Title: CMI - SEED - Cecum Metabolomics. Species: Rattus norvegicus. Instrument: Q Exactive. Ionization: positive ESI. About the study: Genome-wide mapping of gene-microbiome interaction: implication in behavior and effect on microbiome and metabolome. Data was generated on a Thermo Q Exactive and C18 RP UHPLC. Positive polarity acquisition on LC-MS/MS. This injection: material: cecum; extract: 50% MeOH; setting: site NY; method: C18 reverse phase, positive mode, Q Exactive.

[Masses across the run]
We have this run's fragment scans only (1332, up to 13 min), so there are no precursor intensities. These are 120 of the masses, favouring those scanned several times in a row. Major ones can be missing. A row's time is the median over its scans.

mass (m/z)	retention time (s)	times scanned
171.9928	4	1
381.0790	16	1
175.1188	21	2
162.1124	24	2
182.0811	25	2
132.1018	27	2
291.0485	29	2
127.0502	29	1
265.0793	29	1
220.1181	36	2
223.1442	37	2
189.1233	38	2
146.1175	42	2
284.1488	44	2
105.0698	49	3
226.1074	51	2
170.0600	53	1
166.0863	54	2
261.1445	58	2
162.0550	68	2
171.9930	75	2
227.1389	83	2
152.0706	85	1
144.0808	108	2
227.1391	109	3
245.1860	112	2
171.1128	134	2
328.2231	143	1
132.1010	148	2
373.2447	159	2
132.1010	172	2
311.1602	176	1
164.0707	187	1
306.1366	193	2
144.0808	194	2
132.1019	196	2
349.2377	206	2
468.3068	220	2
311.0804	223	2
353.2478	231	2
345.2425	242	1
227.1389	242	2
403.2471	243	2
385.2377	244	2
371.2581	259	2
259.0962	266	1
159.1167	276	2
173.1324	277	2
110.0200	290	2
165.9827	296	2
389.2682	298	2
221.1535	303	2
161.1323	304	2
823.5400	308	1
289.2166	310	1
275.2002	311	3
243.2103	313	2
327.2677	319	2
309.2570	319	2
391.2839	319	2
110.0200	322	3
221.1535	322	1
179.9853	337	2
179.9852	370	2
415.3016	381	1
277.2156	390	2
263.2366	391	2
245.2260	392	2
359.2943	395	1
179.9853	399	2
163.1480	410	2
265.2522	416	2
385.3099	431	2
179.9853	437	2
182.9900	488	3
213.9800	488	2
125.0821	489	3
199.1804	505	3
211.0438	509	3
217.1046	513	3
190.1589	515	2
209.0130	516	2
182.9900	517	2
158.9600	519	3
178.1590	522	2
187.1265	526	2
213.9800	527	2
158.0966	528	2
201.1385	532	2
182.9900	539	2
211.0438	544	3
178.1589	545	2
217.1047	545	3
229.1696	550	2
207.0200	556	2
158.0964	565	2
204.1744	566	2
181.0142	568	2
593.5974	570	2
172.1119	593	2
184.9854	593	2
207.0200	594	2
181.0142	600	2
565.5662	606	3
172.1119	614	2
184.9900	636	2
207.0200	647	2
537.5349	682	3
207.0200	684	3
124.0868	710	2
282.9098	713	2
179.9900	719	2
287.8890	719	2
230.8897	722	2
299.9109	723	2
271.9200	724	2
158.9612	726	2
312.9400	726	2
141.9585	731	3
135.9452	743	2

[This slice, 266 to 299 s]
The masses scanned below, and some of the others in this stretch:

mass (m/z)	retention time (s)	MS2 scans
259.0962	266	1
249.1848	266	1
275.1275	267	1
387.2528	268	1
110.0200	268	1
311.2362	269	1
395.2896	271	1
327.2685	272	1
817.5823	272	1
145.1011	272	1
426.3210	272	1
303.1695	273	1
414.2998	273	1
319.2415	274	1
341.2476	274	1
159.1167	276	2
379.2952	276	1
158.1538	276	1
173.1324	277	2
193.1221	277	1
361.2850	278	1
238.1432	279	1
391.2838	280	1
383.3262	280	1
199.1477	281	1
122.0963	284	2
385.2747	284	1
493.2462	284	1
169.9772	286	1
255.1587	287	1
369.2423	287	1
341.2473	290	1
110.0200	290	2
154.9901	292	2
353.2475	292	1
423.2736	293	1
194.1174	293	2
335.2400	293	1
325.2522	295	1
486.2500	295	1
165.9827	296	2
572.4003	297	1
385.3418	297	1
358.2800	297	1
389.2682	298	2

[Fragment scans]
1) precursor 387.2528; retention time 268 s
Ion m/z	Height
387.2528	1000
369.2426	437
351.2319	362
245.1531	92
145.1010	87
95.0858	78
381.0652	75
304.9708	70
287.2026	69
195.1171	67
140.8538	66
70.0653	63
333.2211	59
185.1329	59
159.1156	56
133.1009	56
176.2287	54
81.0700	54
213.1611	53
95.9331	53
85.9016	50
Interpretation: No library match. No confident formula. Mass differences fit H2O to 369.2426, 2 H2O to 351.2319, 3 H2O to 333.2211. By mass alone: 145.1010 C11H13+, 133.1009 C10H13+, 95.0858 C7H11+, 81.0700 C6H9+, 70.0653 C4H8N+.

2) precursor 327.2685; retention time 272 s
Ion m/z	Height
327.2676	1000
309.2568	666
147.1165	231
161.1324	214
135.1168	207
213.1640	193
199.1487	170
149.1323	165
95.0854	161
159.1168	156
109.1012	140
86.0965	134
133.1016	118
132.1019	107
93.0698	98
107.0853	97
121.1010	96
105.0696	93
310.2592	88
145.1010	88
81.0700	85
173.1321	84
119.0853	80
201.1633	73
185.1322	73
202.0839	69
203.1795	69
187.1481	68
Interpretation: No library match. No confident formula. By mass alone: 173.1321 C13H17+, 161.1324 C12H17+, 159.1168 C12H15+, 149.1323 C11H17+, 147.1165 C11H15+, 145.1010 C11H13+, 135.1168 C10H15+, 133.1016 C10H13+, 121.1010 C9H13+, 119.0853 C9H11+, 109.1012 C8H13+, 107.0853 C8H11+, 105.0696 C8H9+, 95.0854 C7H11+, 93.0698 C7H9+, 86.0965 C5H12N+, 81.0700 C6H9+. Commonly read as 86.0965 (leucine or isoleucine immonium), though other structures fit.

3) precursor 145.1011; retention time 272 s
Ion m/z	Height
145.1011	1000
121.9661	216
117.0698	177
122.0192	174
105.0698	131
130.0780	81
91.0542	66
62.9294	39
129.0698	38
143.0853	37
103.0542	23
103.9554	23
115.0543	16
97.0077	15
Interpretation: C11H13+; most likely C11H14O as [M+H-H2O]+. No structure assigned. This scan alone may not settle the call. Confidence 0.73.
Fragment ions:
  91.0542 C7H7+ (loss of C4H6)
  103.0542 C8H7+ (loss of C3H6)
  105.0698 C8H9+ (loss of C3H4)
  115.0543 C9H7+ (loss of C2H6)
  117.0698 C9H9+ (loss of C2H4)
  129.0698 C10H9+ (loss of CH4)
  130.0780 C10H10+•
  145.1011 C11H13+ precursor

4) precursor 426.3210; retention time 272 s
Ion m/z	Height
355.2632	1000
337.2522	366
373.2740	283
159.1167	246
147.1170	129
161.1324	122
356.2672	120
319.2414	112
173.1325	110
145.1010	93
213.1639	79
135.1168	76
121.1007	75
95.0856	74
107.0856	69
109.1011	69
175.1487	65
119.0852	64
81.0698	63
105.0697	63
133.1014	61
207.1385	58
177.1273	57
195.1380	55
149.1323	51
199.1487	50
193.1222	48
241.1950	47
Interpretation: Likely Muricholic acid, CC(CCC(=O)O)C1CCC2C3C(O)C(O)C4CC(O)CCC4(C)C3CCC12C (C24H40O5, [M+NH4]+). Confidence 0.73. Class: Steroids and steroid derivatives.
Fragment ions:
  81.0698 C6H9+
  95.0856 C7H11+
  105.0697 C8H9+
  107.0856 C8H11+
  109.1011 C8H13+
  119.0852 C9H11+
  121.1007 C9H13+
  133.1014 C10H13+
  135.1168 C10H15+
  145.1010 C11H13+
  147.1170 C11H15+
  149.1323 C11H17+
  159.1167 C12H15+
  161.1324 C12H17+
  173.1325 C13H17+
  175.1487 C13H19+
  177.1273 C12H17O+
  193.1222 C12H17O2+
  195.1380 C12H19O2+
  199.1487 C15H19+
  207.1385 C13H19O2+
  213.1639 C16H21+
  337.2522 C24H33O+
  355.2632 C24H35O2+
  373.2740 C24H37O3+ (loss of 2 H2O + NH3)
Chance of each structure for C24H40O5 [M+NH4]+:
  73% Muricholic acid, CC(CCC(=O)O)C1CCC2C3C(O)C(O)C4CC(O)CCC4(C)C3CCC12C
  5% CC(CCC(=O)O)C1CCC2C3C(O)CC4CC(O)CCC4(C)C3C(O)CC12C
  22% not listed

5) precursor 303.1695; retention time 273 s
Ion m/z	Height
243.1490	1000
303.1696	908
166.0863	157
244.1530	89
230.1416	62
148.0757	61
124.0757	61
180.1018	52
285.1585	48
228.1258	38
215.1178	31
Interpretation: Tentatively CCC1=C(C)C(=O)NC1=Cc1[nH]c(C)c(CCC(=O)O)c1C or a related isomer (C17H22N2O3, [M+H]+). Confidence 0.52.
Fragment ions:
  124.0757 C7H10NO+
  148.0757 C9H10NO+
  166.0863 C9H12NO2+
  180.1018 C10H14NO2+
  243.1490 C15H19N2O+ (loss of C2H4O2)
  303.1696 C17H23N2O3+ precursor
Chance of each structure for C17H22N2O3 [M+H]+:
  29% CCC1=C(C)C(=O)NC1=Cc1[nH]c(C)c(CCC(=O)O)c1C
  5% CCC1=C(CC)C(=Cc2[nH]cc(CCC(=O)O)c2C)NC1=O
  4% CCC1=C(C)C(=O)NC1=Cc1cc(C)c(CCCC(=O)O)[nH]1
  62% not listed

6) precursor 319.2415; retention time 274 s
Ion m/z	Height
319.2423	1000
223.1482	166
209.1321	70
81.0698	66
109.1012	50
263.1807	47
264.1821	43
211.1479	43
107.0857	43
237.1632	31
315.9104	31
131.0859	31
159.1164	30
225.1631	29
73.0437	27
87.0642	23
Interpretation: Best ion formula, uncertain: C24H31+. Confidence 0.84.
Fragment ions:
  81.0698 C6H9+
  107.0857 C8H11+
  109.1012 C8H13+
  131.0859 C10H11+
  159.1164 C12H15+
  209.1321 C16H17+
  211.1479 C16H19+
  223.1482 C17H19+ (loss of C7H12)
  225.1631 C17H21+ (loss of C7H10)
  237.1632 C18H21+ (loss of C6H10)
  319.2423 C24H31+ precursor

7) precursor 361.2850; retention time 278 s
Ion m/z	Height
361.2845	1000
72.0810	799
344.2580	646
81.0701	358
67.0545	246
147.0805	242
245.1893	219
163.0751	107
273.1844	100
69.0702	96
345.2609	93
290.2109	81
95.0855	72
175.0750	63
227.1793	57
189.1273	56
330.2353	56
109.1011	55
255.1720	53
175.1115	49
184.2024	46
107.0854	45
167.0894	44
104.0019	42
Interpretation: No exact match. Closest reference: putrescine-C11:0, CCCCCCCCCCC(=O)NCCCCN ([M+H]+ 257.2587), shifted by +104.0262 (+C7H4O). Formula C22H36N2O2, [M+H]+. The scaffold is a hypothesis.
Fragment ions:
  67.0545 C5H7+
  69.0702 C5H9+
  72.0810 C4H10N+
  81.0701 C6H9+
  95.0855 C7H11+
  109.1011 C8H13+
  175.1115 C12H15O+
  189.1273 C13H17O+
  273.1844 C18H25O2+ (loss of C4H12N2)
  290.2109 C18H28NO2+ (loss of C4H9N)
  344.2580 C22H34NO2+ (loss of NH3)
  361.2845 C22H37N2O2+ precursor

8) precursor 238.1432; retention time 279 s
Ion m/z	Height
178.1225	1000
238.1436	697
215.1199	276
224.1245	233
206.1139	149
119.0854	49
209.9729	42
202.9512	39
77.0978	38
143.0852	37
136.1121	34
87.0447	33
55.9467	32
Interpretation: C13H20NO3+; most likely C13H19NO3 as [M+H]+. No structure assigned. This scan alone may not settle the call. Confidence 0.81.
Fragment ions:
  119.0854 C9H11+
  178.1225 C11H16NO+ (loss of C2H4O2)
  238.1436 C13H20NO3+ precursor

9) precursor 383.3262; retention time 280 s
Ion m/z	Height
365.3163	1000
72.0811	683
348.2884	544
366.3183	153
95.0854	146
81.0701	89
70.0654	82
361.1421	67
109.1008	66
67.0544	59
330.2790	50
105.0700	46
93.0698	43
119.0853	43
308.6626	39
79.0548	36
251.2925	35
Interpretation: C22H43N2O3+; most likely C22H42N2O3 as [M+H]+. No structure assigned. Confidence 0.97.
Fragment ions:
  67.0544 C5H7+
  70.0654 C4H8N+
  72.0811 C4H10N+
  81.0701 C6H9+
  93.0698 C7H9+
  95.0854 C7H11+
  105.0700 C8H9+
  109.1008 C8H13+
  119.0853 C9H11+
  330.2790 C22H36NO+ (loss of 2 H2O + NH3)
  348.2884 C22H38NO2+ (loss of H2O + NH3)
  365.3163 C22H41N2O2+ (loss of H2O)

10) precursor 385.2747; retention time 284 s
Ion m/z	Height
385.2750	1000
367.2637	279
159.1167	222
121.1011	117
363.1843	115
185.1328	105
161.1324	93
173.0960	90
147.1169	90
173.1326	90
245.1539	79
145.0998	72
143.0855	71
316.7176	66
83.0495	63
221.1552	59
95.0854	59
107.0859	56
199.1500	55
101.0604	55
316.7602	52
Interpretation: Composition C25H37O3+; not identified further. This scan alone may not settle the call. Confidence 0.93.
Fragment ions:
  83.0495 C5H7O+
  95.0854 C7H11+
  101.0604 C5H9O2+
  107.0859 C8H11+
  121.1011 C9H13+
  143.0855 C11H11+
  147.1169 C11H15+
  159.1167 C12H15+
  161.1324 C12H17+
  173.0960 C12H13O+
  173.1326 C13H17+
  185.1328 C14H17+
  245.1539 C16H21O2+
  367.2637 C25H35O2+ (loss of H2O)
  385.2750 C25H37O3+ precursor
Chance of each structure for C25H38O4 [M+H-H2O]+:
  12% 5beta-Cholanic acid 3,7-dione methyl ester, COC(=O)CCC(C)C1CCC2C3C(=O)CC4CC(=O)CCC4(C)C3CCC12C
  6% COC(=O)CCC(C)C1CCC2C3CCC4CC(=O)CCC4(C)C3CC(=O)C12C
  5% Methyl 3,6-dioxo-5beta-cholan-24-oate, COC(=O)CCC(C)C1CCC2C3CC(=O)C4CC(=O)CCC4(C)C3CCC12C
  77% not listed

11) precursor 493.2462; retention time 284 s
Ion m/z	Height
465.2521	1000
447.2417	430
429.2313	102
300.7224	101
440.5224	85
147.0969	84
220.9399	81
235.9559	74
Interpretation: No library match. No confident formula. Mass differences fit CO to 465.2521, CH2O2 to 447.2417, CH2O2 + H2O to 429.2313.

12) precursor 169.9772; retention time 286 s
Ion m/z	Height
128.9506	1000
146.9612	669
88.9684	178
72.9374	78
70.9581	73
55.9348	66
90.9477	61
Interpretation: Reads as inorganic or metal-containing ion. Confidence 0.80.

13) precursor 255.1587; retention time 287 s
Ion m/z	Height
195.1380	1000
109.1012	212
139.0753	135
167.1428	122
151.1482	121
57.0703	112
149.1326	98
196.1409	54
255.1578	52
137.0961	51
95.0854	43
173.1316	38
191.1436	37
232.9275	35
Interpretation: C14H23O4+; most likely C14H22O4 as [M+H]+. No structure assigned. Confidence 0.89.
Fragment ions:
  57.0703 C4H9+
  95.0854 C7H11+
  109.1012 C8H13+
  137.0961 C9H13O+
  139.0753 C8H11O2+
  149.1326 C11H17+
  151.1482 C11H19+
  167.1428 C11H19O+ (loss of C3H4O3)
  195.1380 C12H19O2+ (loss of C2H4O2)
  255.1578 C14H23O4+ precursor

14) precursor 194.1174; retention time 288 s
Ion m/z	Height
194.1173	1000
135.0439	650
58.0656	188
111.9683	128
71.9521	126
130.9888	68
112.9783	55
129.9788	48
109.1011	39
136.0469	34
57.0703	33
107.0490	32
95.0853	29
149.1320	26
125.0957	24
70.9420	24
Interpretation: C11H16NO2+; most likely C11H16NO2 as [M]+. No structure assigned. Confidence 0.79.
Fragment ions:
  57.0703 C4H9+
  58.0656 C3H8N+
  95.0853 C7H11+ (loss of C4H5NO2)
  107.0490 C7H7O+ (loss of C4H9NO)
  109.1011 C8H13+ (loss of C3H3NO2)
  135.0439 C8H7O2+ (loss of C3H9N)
  194.1173 C11H16NO2+ precursor
Chance of each structure for C11H16NO2 [M]+:
  48% (4-carboxyphenyl)methyl-trimethylazanium, C[N+](C)(C)Cc1ccc(C(=O)O)cc1
  3% (3-carboxyphenyl)methyl-trimethylazanium, C[N+](C)(C)Cc1cccc(C(=O)O)c1
  49% not listed

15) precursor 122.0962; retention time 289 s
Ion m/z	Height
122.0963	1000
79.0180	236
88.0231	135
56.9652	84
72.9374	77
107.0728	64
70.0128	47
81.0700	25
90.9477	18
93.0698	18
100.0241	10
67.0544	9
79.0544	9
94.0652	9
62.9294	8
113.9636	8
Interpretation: C8H12N+; most likely C8H11N as [M+H]+. No structure assigned.

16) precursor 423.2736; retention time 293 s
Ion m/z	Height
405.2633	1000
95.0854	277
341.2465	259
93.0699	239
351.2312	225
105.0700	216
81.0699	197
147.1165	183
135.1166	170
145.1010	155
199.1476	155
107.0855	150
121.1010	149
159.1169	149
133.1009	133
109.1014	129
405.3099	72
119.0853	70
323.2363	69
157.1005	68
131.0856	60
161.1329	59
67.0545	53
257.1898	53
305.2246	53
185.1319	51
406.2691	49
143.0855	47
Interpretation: C24H39O6+; most likely C24H38O6 as [M+H]+. No structure assigned. Confidence 0.93.
Fragment ions:
  67.0545 C5H7+
  81.0699 C6H9+
  93.0699 C7H9+
  95.0854 C7H11+
  105.0700 C8H9+
  107.0855 C8H11+
  109.1014 C8H13+
  119.0853 C9H11+
  121.1010 C9H13+
  131.0856 C10H11+
  133.1009 C10H13+
  135.1166 C10H15+
  143.0855 C11H11+
  145.1010 C11H13+
  147.1165 C11H15+
  157.1005 C12H13+
  159.1169 C12H15+
  161.1329 C12H17+
  185.1319 C14H17+
  199.1476 C15H19+
  257.1898 C18H25O+
  323.2363 C23H31O+
  341.2465 C23H33O2+
  351.2312 C24H31O2+
  405.2633 C24H37O5+ (loss of H2O)

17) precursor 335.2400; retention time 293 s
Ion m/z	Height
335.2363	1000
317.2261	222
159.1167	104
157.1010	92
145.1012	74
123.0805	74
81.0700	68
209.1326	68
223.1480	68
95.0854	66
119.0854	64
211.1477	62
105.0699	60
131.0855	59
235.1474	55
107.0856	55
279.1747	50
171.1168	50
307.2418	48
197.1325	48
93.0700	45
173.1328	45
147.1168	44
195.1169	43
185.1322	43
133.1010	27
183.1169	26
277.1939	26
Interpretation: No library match. No confident formula. By mass alone: 173.1328 C13H17+, 159.1167 C12H15+, 147.1168 C11H15+, 145.1012 C11H13+, 133.1010 C10H13+, 131.0855 C10H11+, 123.0805 C8H11O+, 119.0854 C9H11+, 107.0856 C8H11+, 105.0699 C8H9+, 95.0854 C7H11+, 93.0700 C7H9+, 81.0700 C6H9+.

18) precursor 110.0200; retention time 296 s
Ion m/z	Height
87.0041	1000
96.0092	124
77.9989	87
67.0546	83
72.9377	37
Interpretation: Reads as inorganic or metal-containing ion. This scan alone may not settle the call. Confidence 0.90.

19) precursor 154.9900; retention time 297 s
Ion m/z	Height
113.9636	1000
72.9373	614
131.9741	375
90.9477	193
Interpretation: Reads as inorganic or metal-containing ion. Confidence 0.80.

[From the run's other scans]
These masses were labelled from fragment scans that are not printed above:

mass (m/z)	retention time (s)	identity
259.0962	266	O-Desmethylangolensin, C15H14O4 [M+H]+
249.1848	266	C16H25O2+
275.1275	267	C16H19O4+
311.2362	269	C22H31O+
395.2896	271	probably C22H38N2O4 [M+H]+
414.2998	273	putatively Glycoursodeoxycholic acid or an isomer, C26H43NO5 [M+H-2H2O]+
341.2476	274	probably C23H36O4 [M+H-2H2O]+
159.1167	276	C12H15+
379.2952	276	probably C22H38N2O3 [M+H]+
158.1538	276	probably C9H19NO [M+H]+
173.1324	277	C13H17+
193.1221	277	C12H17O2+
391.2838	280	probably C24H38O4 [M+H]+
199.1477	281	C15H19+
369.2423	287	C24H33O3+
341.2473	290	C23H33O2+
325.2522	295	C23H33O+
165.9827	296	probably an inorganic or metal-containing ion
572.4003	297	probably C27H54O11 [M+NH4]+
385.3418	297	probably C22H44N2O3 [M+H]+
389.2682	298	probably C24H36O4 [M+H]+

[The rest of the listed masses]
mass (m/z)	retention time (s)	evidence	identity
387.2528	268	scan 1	unassigned
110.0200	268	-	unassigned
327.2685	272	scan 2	unassigned
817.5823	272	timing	probably [2M+H]+ of the molecule that gives 426.3210 (likely Muricholic acid)
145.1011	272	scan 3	probably C11H14O [M+H-H2O]+
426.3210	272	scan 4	likely Muricholic acid, C24H40O5 [M+NH4]+
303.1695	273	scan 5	tentatively CCC1=C(C)C(=O)NC1=Cc1[nH]c(C)c(CCC(=O)O)c1C or an isomer, C17H22N2O3 [M+H]+
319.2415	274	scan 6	tentatively C24H31+
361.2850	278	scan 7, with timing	probably [M+H-H2O]+ of the molecule that gives 379.2952 (C22H38N2O3)
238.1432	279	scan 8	probably C13H19NO3 [M+H]+
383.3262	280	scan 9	probably C22H42N2O3 [M+H]+
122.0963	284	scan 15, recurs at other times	probably C8H11N [M+H]+ (perhaps background, or a peak's tail)
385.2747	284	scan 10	probably C25H37O3+
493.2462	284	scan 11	unassigned
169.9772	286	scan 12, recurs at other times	probably an inorganic or metal-containing ion (perhaps background, or a peak's tail)
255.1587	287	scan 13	probably C14H22O4 [M+H]+
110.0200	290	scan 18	probably an inorganic or metal-containing ion
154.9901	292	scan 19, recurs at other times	probably an inorganic or metal-containing ion (perhaps background, or a peak's tail)
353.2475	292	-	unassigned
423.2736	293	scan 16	probably C24H38O6 [M+H]+
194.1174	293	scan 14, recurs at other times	probably C11H16NO2 [M]+ (perhaps background, or a peak's tail)
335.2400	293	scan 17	unassigned
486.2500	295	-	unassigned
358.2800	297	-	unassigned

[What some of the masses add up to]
- At 272 s, 2 masses probably come from one molecule, likely Muricholic acid (C24H40O5): 426.3210 [M+NH4]+ and 817.5823 [2M+H]+.
- At 276 s, 2 masses probably come from one molecule, C22H38N2O3: 379.2952 [M+H]+ and 361.2850 [M+H-H2O]+.